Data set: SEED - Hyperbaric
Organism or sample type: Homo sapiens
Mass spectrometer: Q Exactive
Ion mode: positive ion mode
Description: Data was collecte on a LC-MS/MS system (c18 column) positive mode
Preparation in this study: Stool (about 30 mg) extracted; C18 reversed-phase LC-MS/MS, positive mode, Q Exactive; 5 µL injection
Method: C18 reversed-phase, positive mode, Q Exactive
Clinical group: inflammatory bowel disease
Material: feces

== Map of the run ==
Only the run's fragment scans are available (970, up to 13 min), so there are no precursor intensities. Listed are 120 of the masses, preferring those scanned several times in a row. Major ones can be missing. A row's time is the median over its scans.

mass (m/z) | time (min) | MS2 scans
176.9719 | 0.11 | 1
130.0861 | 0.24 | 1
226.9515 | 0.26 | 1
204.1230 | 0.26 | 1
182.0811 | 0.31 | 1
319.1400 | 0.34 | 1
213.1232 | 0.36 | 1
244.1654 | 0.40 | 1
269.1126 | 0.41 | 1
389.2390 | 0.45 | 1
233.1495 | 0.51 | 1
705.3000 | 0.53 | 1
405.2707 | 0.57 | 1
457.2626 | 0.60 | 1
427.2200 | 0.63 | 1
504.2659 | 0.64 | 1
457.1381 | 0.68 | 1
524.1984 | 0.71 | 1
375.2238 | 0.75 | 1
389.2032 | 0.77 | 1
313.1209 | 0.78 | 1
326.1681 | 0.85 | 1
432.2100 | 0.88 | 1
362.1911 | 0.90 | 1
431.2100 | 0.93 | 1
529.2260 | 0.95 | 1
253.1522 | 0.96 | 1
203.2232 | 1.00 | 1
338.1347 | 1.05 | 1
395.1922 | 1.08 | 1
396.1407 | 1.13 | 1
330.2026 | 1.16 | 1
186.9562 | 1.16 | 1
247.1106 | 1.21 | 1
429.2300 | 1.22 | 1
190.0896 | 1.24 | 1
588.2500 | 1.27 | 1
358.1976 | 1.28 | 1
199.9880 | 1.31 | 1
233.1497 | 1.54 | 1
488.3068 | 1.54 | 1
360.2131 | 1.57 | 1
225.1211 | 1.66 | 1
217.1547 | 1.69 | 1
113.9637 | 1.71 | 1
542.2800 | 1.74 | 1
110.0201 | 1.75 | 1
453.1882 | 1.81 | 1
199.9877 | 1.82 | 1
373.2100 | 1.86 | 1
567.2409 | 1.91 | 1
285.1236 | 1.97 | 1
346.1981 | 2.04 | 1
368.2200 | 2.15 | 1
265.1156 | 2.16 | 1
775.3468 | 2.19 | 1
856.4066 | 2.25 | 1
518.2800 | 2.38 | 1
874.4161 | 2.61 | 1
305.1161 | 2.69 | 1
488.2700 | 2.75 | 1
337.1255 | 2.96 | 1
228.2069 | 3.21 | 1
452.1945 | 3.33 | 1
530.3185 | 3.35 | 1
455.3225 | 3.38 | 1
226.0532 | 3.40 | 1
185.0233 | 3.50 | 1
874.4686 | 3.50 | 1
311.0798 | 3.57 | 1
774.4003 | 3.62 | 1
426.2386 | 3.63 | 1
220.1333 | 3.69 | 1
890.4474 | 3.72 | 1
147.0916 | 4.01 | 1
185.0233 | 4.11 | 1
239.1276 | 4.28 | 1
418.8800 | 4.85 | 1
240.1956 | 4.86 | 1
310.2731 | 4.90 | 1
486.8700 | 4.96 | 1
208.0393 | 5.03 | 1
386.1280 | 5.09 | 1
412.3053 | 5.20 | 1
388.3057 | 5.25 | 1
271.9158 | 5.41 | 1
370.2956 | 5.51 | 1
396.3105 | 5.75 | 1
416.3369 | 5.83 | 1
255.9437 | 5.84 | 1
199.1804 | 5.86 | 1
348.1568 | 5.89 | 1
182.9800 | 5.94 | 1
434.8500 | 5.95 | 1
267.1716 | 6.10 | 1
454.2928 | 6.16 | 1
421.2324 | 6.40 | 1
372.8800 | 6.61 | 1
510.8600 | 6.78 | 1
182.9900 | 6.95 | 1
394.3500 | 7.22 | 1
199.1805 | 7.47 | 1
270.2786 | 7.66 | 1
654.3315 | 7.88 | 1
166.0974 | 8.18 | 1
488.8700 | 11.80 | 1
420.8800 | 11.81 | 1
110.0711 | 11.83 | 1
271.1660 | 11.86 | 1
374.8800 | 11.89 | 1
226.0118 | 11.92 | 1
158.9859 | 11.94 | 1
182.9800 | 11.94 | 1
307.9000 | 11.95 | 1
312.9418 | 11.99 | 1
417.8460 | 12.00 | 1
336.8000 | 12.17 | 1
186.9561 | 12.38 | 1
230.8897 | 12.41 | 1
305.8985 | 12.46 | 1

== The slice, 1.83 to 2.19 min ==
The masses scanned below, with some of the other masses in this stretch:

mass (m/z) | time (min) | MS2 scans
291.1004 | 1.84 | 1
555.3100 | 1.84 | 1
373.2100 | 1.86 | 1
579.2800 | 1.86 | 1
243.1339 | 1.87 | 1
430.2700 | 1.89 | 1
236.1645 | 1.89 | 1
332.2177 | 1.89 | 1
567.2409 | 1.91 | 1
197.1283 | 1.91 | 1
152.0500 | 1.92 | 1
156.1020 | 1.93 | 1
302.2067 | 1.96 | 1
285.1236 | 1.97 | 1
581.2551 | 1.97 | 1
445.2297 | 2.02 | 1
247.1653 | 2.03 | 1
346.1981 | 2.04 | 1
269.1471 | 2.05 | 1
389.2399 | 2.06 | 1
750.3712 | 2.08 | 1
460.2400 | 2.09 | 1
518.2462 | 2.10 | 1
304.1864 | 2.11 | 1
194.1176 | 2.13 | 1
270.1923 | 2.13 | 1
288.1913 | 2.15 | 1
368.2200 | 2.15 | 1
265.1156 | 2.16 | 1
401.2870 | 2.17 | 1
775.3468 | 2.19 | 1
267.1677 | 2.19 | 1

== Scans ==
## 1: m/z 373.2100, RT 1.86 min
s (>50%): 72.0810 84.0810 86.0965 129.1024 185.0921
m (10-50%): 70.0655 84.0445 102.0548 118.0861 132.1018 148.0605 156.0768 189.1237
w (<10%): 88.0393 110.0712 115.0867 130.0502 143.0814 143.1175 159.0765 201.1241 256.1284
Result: By mass alone: 159.0765 C6H11N2O3+, 156.0768 C6H10N3O2+, 148.0605 C5H10NO4+, 143.1175 C7H15N2O+, 143.0814 C6H11N2O2+, 132.1018 C6H14NO2+, 130.0502 C5H8NO3+, 129.1024 C6H13N2O+, 118.0861 C5H12NO2+, 115.0867 C5H11N2O+, 110.0712 C5H8N3+, 102.0548 C4H8NO2+, 88.0393 C3H6NO2+, 86.0965 C5H12N+, 84.0810 C5H10N+, 84.0445 C4H6NO+, 72.0810 C4H10N+, 70.0655 C4H8N+. Commonly read as 86.0965 (leucine or isoleucine immonium), 84.0810 (lysine or pipecolate immonium), 84.0445 (glutamate or glutamine fragment), though other structures fit. No formula scored well. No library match.

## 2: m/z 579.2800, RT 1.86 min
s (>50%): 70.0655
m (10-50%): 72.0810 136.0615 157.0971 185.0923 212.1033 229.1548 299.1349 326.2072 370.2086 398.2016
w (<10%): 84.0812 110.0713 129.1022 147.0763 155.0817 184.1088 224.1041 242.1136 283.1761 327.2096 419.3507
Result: By mass alone: 157.0971 C7H13N2O2+, 155.0817 C7H11N2O2+, 147.0763 C5H11N2O3+, 136.0615 C5H6N5+, 129.1022 C6H13N2O+, 110.0713 C5H8N3+, 84.0812 C5H10N+, 72.0810 C4H10N+, 70.0655 C4H8N+. Commonly read as 136.0615 (protonated adenine), 70.0655 (proline immonium), though other structures fit. No formula scored well. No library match.

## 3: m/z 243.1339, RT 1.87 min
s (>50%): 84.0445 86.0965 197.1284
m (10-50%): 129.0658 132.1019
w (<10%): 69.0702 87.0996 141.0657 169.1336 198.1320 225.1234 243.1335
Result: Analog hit: Pyroglutamylvaline | CC(C)C(NC(=O)C1CCC(=O)N1)C(=O)O | [M+H]+ | delta +14.0157 | +CH2. That gives C11H18N2O4 ([M+H]+). Probably one more CH2 (methylated form or homolog); the site is not known. Treat the relationship as a lead only.
Fragment ions: 69.0702 C5H9+; 84.0445 C4H6NO+; 86.0965 C5H12N+; 129.0658 C5H9N2O2+; 132.1019 C6H14NO2+; 169.1336 C9H17N2O+; 197.1284 C10H17N2O2+; 225.1234 C11H17N2O3+; 243.1335 C11H19N2O4+ precursor

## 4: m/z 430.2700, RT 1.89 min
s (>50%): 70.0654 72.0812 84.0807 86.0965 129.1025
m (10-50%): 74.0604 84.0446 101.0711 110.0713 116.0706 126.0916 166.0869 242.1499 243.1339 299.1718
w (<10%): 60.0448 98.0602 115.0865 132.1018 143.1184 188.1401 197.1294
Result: Ranked ion formulas (unconfirmed): C24H36N3O4+, score 0.69. The first would be C24H35N3O4 as [M+H]+. If C24H36N3O4+: fragments: 243.1339 C11H19N2O4+, 242.1499 C11H20N3O3+, 197.1294 C10H17N2O2+, 188.1401 C8H18N3O2+, 166.0869 C9H12NO2+, 143.1184 C7H15N2O+, 132.1018 C6H14NO2+, 129.1025 C6H13N2O+, 126.0916 C7H12NO+, 116.0706 C5H10NO2+, 115.0865 C5H11N2O+, 110.0713 C5H8N3+, 101.0711 C4H9N2O+, 98.0602 C5H8NO+, 86.0965 C5H12N+, 84.0807 C5H10N+, 84.0446 C4H6NO+, 74.0604 C3H8NO+, 72.0812 C4H10N+, 70.0654 C4H8N+, 60.0448 C2H6NO+. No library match.

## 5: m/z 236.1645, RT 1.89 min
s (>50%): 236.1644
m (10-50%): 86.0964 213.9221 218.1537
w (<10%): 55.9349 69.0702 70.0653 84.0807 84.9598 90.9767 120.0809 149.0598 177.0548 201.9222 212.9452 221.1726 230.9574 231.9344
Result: Ion formula C14H22NO2+; adduct and structure open.
Fragment ions: 69.0702 C5H9+; 70.0653 C4H8N+; 84.0807 C5H10N+; 86.0964 C5H12N+; 120.0809 C8H10N+; 149.0598 C9H9O2+; 218.1537 C14H20NO+; 236.1644 C14H22NO2+ precursor

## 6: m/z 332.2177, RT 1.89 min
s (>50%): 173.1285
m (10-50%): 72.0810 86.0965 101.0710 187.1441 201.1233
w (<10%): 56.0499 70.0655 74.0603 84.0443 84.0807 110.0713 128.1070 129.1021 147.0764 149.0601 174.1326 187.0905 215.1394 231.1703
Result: Ion C15H30N3O5+, likely [M+H]+ of C15H29N3O5; structure open.
Ranked candidates for C15H29N3O5 [M+H]+: Thr-Val-Ile, CCC(C)C(NC(=O)C(NC(=O)C(N)C(C)O)C(C)C)C(=O)O: 19%; Thr-Val-Leu, CC(C)CC(NC(=O)C(NC(=O)C(N)C(C)O)C(C)C)C(=O)O: 17%; something else: 64%
Fragment ions: 70.0655 C4H8N+; 72.0810 C4H10N+; 74.0603 C3H8NO+; 84.0443 C4H6NO+; 86.0965 C5H12N+; 101.0710 C4H9N2O+; 110.0713 C5H8N3+; 128.1070 C7H14NO+; 129.1021 C6H13N2O+; 149.0601 C9H9O2+; 173.1285 C8H17N2O2+; 187.1441 C9H19N2O2+; 201.1233 C9H17N2O3+; 215.1394 C10H19N2O3+

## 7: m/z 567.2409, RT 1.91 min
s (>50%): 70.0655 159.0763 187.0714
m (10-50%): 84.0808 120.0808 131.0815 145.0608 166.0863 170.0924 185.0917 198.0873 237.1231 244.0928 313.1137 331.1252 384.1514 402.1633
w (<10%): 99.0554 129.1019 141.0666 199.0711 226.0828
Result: Ion C24H35N6O10+, likely [M+H]+ of C24H34N6O10; structure open.
Fragment ions: 70.0655 C4H8N+; 84.0808 C5H10N+; 99.0554 C4H7N2O+; 120.0808 C8H10N+; 129.1019 C6H13N2O+; 131.0815 C5H11N2O2+; 141.0666 C6H9N2O2+; 145.0608 C5H9N2O3+; 159.0763 C6H11N2O3+; 166.0863 C9H12NO2+; 170.0924 C7H12N3O2+; 185.0917 C8H13N2O3+; 187.0714 C7H11N2O4+; 198.0873 C8H12N3O3+; 199.0711 C8H11N2O4+; 226.0828 C9H12N3O4+; 237.1231 C12H17N2O3+; 244.0928 C9H14N3O5+; 331.1252 C12H19N4O7+; 384.1514 C15H22N5O7+

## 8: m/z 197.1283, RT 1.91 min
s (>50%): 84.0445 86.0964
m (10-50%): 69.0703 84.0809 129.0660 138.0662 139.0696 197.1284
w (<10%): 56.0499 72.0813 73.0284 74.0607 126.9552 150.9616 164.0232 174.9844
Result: Ion formula C10H17N2O2+; adduct and structure open.
Ranked candidates for C10H16N2O2 [M+H]+: Fasoracetam, O=C1CCC(C(=O)N2CCCCC2)N1: 17%; something else: 83%
Fragment ions: 56.0499 C3H6N+; 69.0703 C5H9+; 72.0813 C4H10N+; 73.0284 C3H5O2+; 74.0607 C3H8NO+; 84.0445 C4H6NO+; 84.0809 C5H10N+; 86.0964 C5H12N+; 129.0660 C5H9N2O2+; 197.1284 C10H17N2O2+ precursor

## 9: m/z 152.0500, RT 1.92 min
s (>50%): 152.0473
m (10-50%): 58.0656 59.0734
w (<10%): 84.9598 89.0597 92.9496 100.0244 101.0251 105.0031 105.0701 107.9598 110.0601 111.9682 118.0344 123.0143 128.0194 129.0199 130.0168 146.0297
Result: By mass alone: 89.0597 C4H9O2+, 58.0656 C3H8N+. Commonly read as 89.0597 (polyethylene glycol unit), though other structures fit. No formula scored well. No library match.

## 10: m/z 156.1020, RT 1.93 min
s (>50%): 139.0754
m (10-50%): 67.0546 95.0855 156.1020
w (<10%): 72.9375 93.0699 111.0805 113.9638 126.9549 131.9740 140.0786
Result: Ion formula C8H14NO2+; adduct and structure open.
Fragment ions: 67.0546 C5H7+; 93.0699 C7H9+; 95.0855 C7H11+; 111.0805 C7H11O+; 139.0754 C8H11O2+; 156.1020 C8H14NO2+ precursor

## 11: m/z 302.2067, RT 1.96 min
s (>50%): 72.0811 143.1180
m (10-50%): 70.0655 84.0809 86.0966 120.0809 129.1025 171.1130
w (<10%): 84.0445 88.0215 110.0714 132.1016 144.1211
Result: Ion C14H28N3O4+, likely [M+H]+ of C14H27N3O4; structure open.
Ranked candidates for C14H27N3O4 [M+H]+: Ala-Val-Ile, CCC(C)C(NC(=O)C(NC(=O)C(C)N)C(C)C)C(=O)O: 17%; Ala-Val-Leu, CC(C)CC(NC(=O)C(NC(=O)C(C)N)C(C)C)C(=O)O: 12%; something else: 71%
Fragment ions: 70.0655 C4H8N+; 72.0811 C4H10N+; 84.0445 C4H6NO+; 84.0809 C5H10N+; 86.0966 C5H12N+; 110.0714 C5H8N3+; 120.0809 C8H10N+; 129.1025 C6H13N2O+; 132.1016 C6H14NO2+; 143.1180 C7H15N2O+; 171.1130 C8H15N2O2+

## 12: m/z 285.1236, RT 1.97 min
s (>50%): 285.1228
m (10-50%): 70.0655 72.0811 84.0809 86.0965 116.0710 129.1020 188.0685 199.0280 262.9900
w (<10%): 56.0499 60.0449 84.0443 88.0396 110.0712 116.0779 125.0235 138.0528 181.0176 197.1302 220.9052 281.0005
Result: Tentative composition C16H17N2O3+. This scan alone may not settle the call.

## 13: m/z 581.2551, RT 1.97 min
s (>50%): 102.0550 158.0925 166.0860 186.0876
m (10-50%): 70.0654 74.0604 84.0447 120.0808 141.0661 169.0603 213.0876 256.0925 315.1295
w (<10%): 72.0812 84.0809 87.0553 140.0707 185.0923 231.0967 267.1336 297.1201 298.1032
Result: By mass alone: 169.0603 C7H9N2O3+, 158.0925 C6H12N3O2+, 141.0661 C6H9N2O2+, 140.0707 C7H10NO2+, 120.0808 C8H10N+, 102.0550 C4H8NO2+, 87.0553 C3H7N2O+, 84.0809 C5H10N+, 84.0447 C4H6NO+, 74.0604 C3H8NO+, 72.0812 C4H10N+, 70.0654 C4H8N+. Commonly read as 120.0808 (phenylalanine immonium), 84.0447 (glutamate or glutamine fragment), 70.0654 (proline immonium), though other structures fit. No formula scored well. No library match.

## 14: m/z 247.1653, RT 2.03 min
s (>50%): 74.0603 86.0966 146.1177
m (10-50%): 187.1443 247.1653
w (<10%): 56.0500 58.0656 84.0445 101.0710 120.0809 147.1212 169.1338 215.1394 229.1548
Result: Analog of Thr-Ile (CCC(C)C(NC(=O)C(N)C(C)O)C(=O)O); mass difference +14.0157, +CH2. Ion C11H23N2O4+, neutral C11H22N2O4. Likely change: one more CH2 (methylated form or homolog). The formula is firmer than the structure.
Fragment ions: 56.0500 C3H6N+; 58.0656 C3H8N+; 74.0603 C3H8NO+; 84.0445 C4H6NO+; 86.0966 C5H12N+; 101.0710 C4H9N2O+; 120.0809 C8H10N+; 146.1177 C7H16NO2+; 169.1338 C9H17N2O+; 187.1443 C9H19N2O2+; 215.1394 C10H19N2O3+; 229.1548 C11H21N2O3+; 247.1653 C11H23N2O4+ precursor

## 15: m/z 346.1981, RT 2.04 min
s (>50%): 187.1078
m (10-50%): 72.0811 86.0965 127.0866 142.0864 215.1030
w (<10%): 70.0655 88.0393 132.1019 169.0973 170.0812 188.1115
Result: [M+H]+ of C15H27N3O6; a weak lead is Asp-Val-Leu, CC(C)CC(NC(=O)C(NC(=O)C(N)CC(=O)O)C(C)C)C(=O)O or something close to it.
Ranked candidates for C15H27N3O6 [M+H]+: Asp-Val-Leu, CC(C)CC(NC(=O)C(NC(=O)C(N)CC(=O)O)C(C)C)C(=O)O: 18%; Asp-Val-Ile, CCC(C)C(NC(=O)C(NC(=O)C(N)CC(=O)O)C(C)C)C(=O)O: 8%; something else: 74%
Fragment ions: 72.0811 C4H10N+; 86.0965 C5H12N+; 127.0866 C6H11N2O+; 132.1019 C6H14NO2+; 142.0864 C7H12NO2+; 169.0973 C8H13N2O2+; 187.1078 C8H15N2O3+; 215.1030 C9H15N2O4+

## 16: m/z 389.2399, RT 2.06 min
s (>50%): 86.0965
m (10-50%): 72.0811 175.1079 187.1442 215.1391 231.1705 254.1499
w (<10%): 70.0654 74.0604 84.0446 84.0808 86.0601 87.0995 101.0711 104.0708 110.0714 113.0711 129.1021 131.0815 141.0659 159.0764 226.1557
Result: Ion C17H33N4O6+, likely [M+H]+ of C17H32N4O6; structure open.
Ranked candidates for C17H32N4O6 [M+H]+: CC(C)CC(NC(=O)C(NC(=O)CN)C(C)O)C(=O)NC(C(=O)O)C(C)C (in silico): 16%; something else: 84%
Fragment ions: 70.0654 C4H8N+; 72.0811 C4H10N+; 74.0604 C3H8NO+; 84.0808 C5H10N+; 86.0965 C5H12N+; 104.0708 C4H10NO2+; 129.1021 C6H13N2O+; 131.0815 C5H11N2O2+; 141.0659 C6H9N2O2+; 159.0764 C6H11N2O3+; 175.1079 C7H15N2O3+; 187.1442 C9H19N2O2+; 215.1391 C10H19N2O3+; 231.1705 C11H23N2O3+; 254.1499 C12H20N3O3+

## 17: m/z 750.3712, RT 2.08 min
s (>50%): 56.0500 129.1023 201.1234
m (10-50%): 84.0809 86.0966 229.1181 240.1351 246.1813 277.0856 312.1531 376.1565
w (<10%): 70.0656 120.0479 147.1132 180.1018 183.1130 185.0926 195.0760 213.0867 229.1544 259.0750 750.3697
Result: By mass alone: 129.1023 C6H13N2O+, 86.0966 C5H12N+, 84.0809 C5H10N+, 70.0656 C4H8N+, 56.0500 C3H6N+. Commonly read as 84.0809 (lysine or pipecolate immonium), though other structures fit. No formula scored well. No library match.

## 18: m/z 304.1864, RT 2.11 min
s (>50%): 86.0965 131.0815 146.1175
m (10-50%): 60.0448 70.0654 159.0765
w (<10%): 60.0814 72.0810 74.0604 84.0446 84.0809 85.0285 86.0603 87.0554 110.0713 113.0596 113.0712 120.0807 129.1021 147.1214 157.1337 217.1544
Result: Ion C13H26N3O5+, likely [M+H]+ of C13H25N3O5; structure open.
Fragment ions: 60.0448 C2H6NO+; 70.0654 C4H8N+; 72.0810 C4H10N+; 84.0446 C4H6NO+; 84.0809 C5H10N+; 85.0285 C4H5O2+; 86.0965 C5H12N+; 87.0554 C3H7N2O+; 110.0713 C5H8N3+; 129.1021 C6H13N2O+; 131.0815 C5H11N2O2+; 146.1175 C7H16NO2+; 159.0765 C6H11N2O3+; 217.1544 C10H21N2O3+

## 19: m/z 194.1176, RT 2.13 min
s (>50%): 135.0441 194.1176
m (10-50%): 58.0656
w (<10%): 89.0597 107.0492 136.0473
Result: Tentatively (4-carboxyphenyl)methyl-trimethylazanium, C[N+](C)(C)Cc1ccc(C(=O)O)cc1 (C11H16NO2, [M]+).
Ranked candidates for C11H16NO2 [M]+: (4-carboxyphenyl)methyl-trimethylazanium, C[N+](C)(C)Cc1ccc(C(=O)O)cc1: 58%; (3-carboxyphenyl)methyl-trimethylazanium, C[N+](C)(C)Cc1cccc(C(=O)O)c1: 6%; something else: 36%
Fragment ions: 58.0656 C3H8N+; 107.0492 C7H7O+; 135.0441 C8H7O2+; 194.1176 C11H16NO2+ precursor

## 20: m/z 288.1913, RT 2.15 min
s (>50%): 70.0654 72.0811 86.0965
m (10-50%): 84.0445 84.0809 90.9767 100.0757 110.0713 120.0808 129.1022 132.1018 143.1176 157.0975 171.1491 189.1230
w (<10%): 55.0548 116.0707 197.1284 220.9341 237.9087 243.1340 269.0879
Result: Ion C13H26N3O4+, likely [M+H]+ of C13H25N3O4; structure open.
Ranked candidates for C13H25N3O4 [M+H]+: Val-Gly-Ile, CCC(C)C(NC(=O)CNC(=O)C(N)C(C)C)C(=O)O: 36%; Val-Gly-Leu, CC(C)CC(NC(=O)CNC(=O)C(N)C(C)C)C(=O)O: 9%; something else: 55%
Fragment ions: 55.0548 C4H7+; 70.0654 C4H8N+; 72.0811 C4H10N+; 84.0445 C4H6NO+; 84.0809 C5H10N+; 86.0965 C5H12N+; 100.0757 C5H10NO+; 110.0713 C5H8N3+; 116.0707 C5H10NO2+; 120.0808 C8H10N+; 129.1022 C6H13N2O+; 132.1018 C6H14NO2+; 143.1176 C7H15N2O+; 157.0975 C7H13N2O2+; 171.1491 C9H19N2O+; 189.1230 C8H17N2O3+; 197.1284 C10H17N2O2+; 243.1340 C11H19N2O4+

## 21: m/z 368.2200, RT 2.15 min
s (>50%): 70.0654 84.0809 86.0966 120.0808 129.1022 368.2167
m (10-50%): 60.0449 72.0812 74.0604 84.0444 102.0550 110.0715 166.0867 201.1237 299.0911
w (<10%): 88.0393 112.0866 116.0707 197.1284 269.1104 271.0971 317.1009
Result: By mass alone: 166.0867 C9H12NO2+, 129.1022 C6H13N2O+, 120.0808 C8H10N+, 116.0707 C5H10NO2+, 112.0866 C5H10N3+, 110.0715 C5H8N3+, 102.0550 C4H8NO2+, 88.0393 C3H6NO2+, 86.0966 C5H12N+, 84.0809 C5H10N+, 84.0444 C4H6NO+, 74.0604 C3H8NO+, 72.0812 C4H10N+, 70.0654 C4H8N+, 60.0449 C2H6NO+. Commonly read as 120.0808 (phenylalanine immonium), 110.0715 (histidine immonium), 86.0966 (leucine or isoleucine immonium), though other structures fit. No formula scored well. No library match.

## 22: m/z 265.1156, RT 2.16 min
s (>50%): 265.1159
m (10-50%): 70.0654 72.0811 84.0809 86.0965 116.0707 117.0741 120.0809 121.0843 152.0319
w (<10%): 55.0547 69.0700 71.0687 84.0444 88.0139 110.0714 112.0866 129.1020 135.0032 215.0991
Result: Tentative composition C11H18N2NaO4+.
Fragment ions: 69.0700 C5H9+; 70.0654 C4H8N+; 72.0811 C4H10N+; 84.0444 C4H6NO+; 84.0809 C5H10N+; 86.0965 C5H12N+; 116.0707 C5H10NO2+; 120.0809 C8H10N+; 129.1020 C6H13N2O+; 152.0319 C5H7NNaO3+; 265.1159 C11H18N2NaO4+ precursor

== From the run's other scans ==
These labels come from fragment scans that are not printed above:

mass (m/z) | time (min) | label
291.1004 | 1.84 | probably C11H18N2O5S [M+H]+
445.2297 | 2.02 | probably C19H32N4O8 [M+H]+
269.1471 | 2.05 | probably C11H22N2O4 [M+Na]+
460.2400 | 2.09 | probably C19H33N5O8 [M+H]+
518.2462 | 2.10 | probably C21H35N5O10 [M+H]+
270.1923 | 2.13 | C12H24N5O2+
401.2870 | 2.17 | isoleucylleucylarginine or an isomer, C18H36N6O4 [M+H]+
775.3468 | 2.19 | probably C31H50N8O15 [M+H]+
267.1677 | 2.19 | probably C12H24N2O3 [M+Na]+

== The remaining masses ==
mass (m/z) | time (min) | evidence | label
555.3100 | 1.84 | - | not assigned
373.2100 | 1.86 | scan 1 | not assigned
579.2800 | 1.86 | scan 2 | not assigned
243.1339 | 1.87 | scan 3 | probably C11H18N2O4 [M+H]+
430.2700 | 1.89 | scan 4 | not assigned
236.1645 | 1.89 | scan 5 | C14H22NO2+
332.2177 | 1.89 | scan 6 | probably C15H29N3O5 [M+H]+
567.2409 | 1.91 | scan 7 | probably C24H34N6O10 [M+H]+
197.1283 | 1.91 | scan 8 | C10H17N2O2+
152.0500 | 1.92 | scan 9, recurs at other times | not assigned (perhaps background, or a peak's tail)
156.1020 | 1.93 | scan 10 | C8H14NO2+
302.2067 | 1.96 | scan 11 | probably C14H27N3O4 [M+H]+
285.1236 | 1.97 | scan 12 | tentatively C16H17N2O3+
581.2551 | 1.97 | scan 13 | not assigned
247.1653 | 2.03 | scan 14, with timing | probably [M+H]+ of the molecule that gives 269.1471 (C11H22N2O4)
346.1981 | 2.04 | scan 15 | tentatively Asp-Val-Leu or an isomer, C15H27N3O6 [M+H]+
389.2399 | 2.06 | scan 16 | probably C17H32N4O6 [M+H]+
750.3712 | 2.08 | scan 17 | not assigned
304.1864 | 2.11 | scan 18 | probably C13H25N3O5 [M+H]+
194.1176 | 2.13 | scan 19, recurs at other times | tentatively (4-carboxyphenyl)methyl-trimethylazanium, C11H16NO2 [M]+, usually a lab contaminant (perhaps background, or a peak's tail)
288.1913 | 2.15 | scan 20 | probably C13H25N3O4 [M+H]+
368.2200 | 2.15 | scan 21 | not assigned
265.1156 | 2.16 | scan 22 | tentatively C11H18N2NaO4+

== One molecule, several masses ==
- At 2.05 min, 2 masses probably come from one molecule, C11H22N2O4: 269.1471 [M+Na]+ and 247.1653 [M+H]+.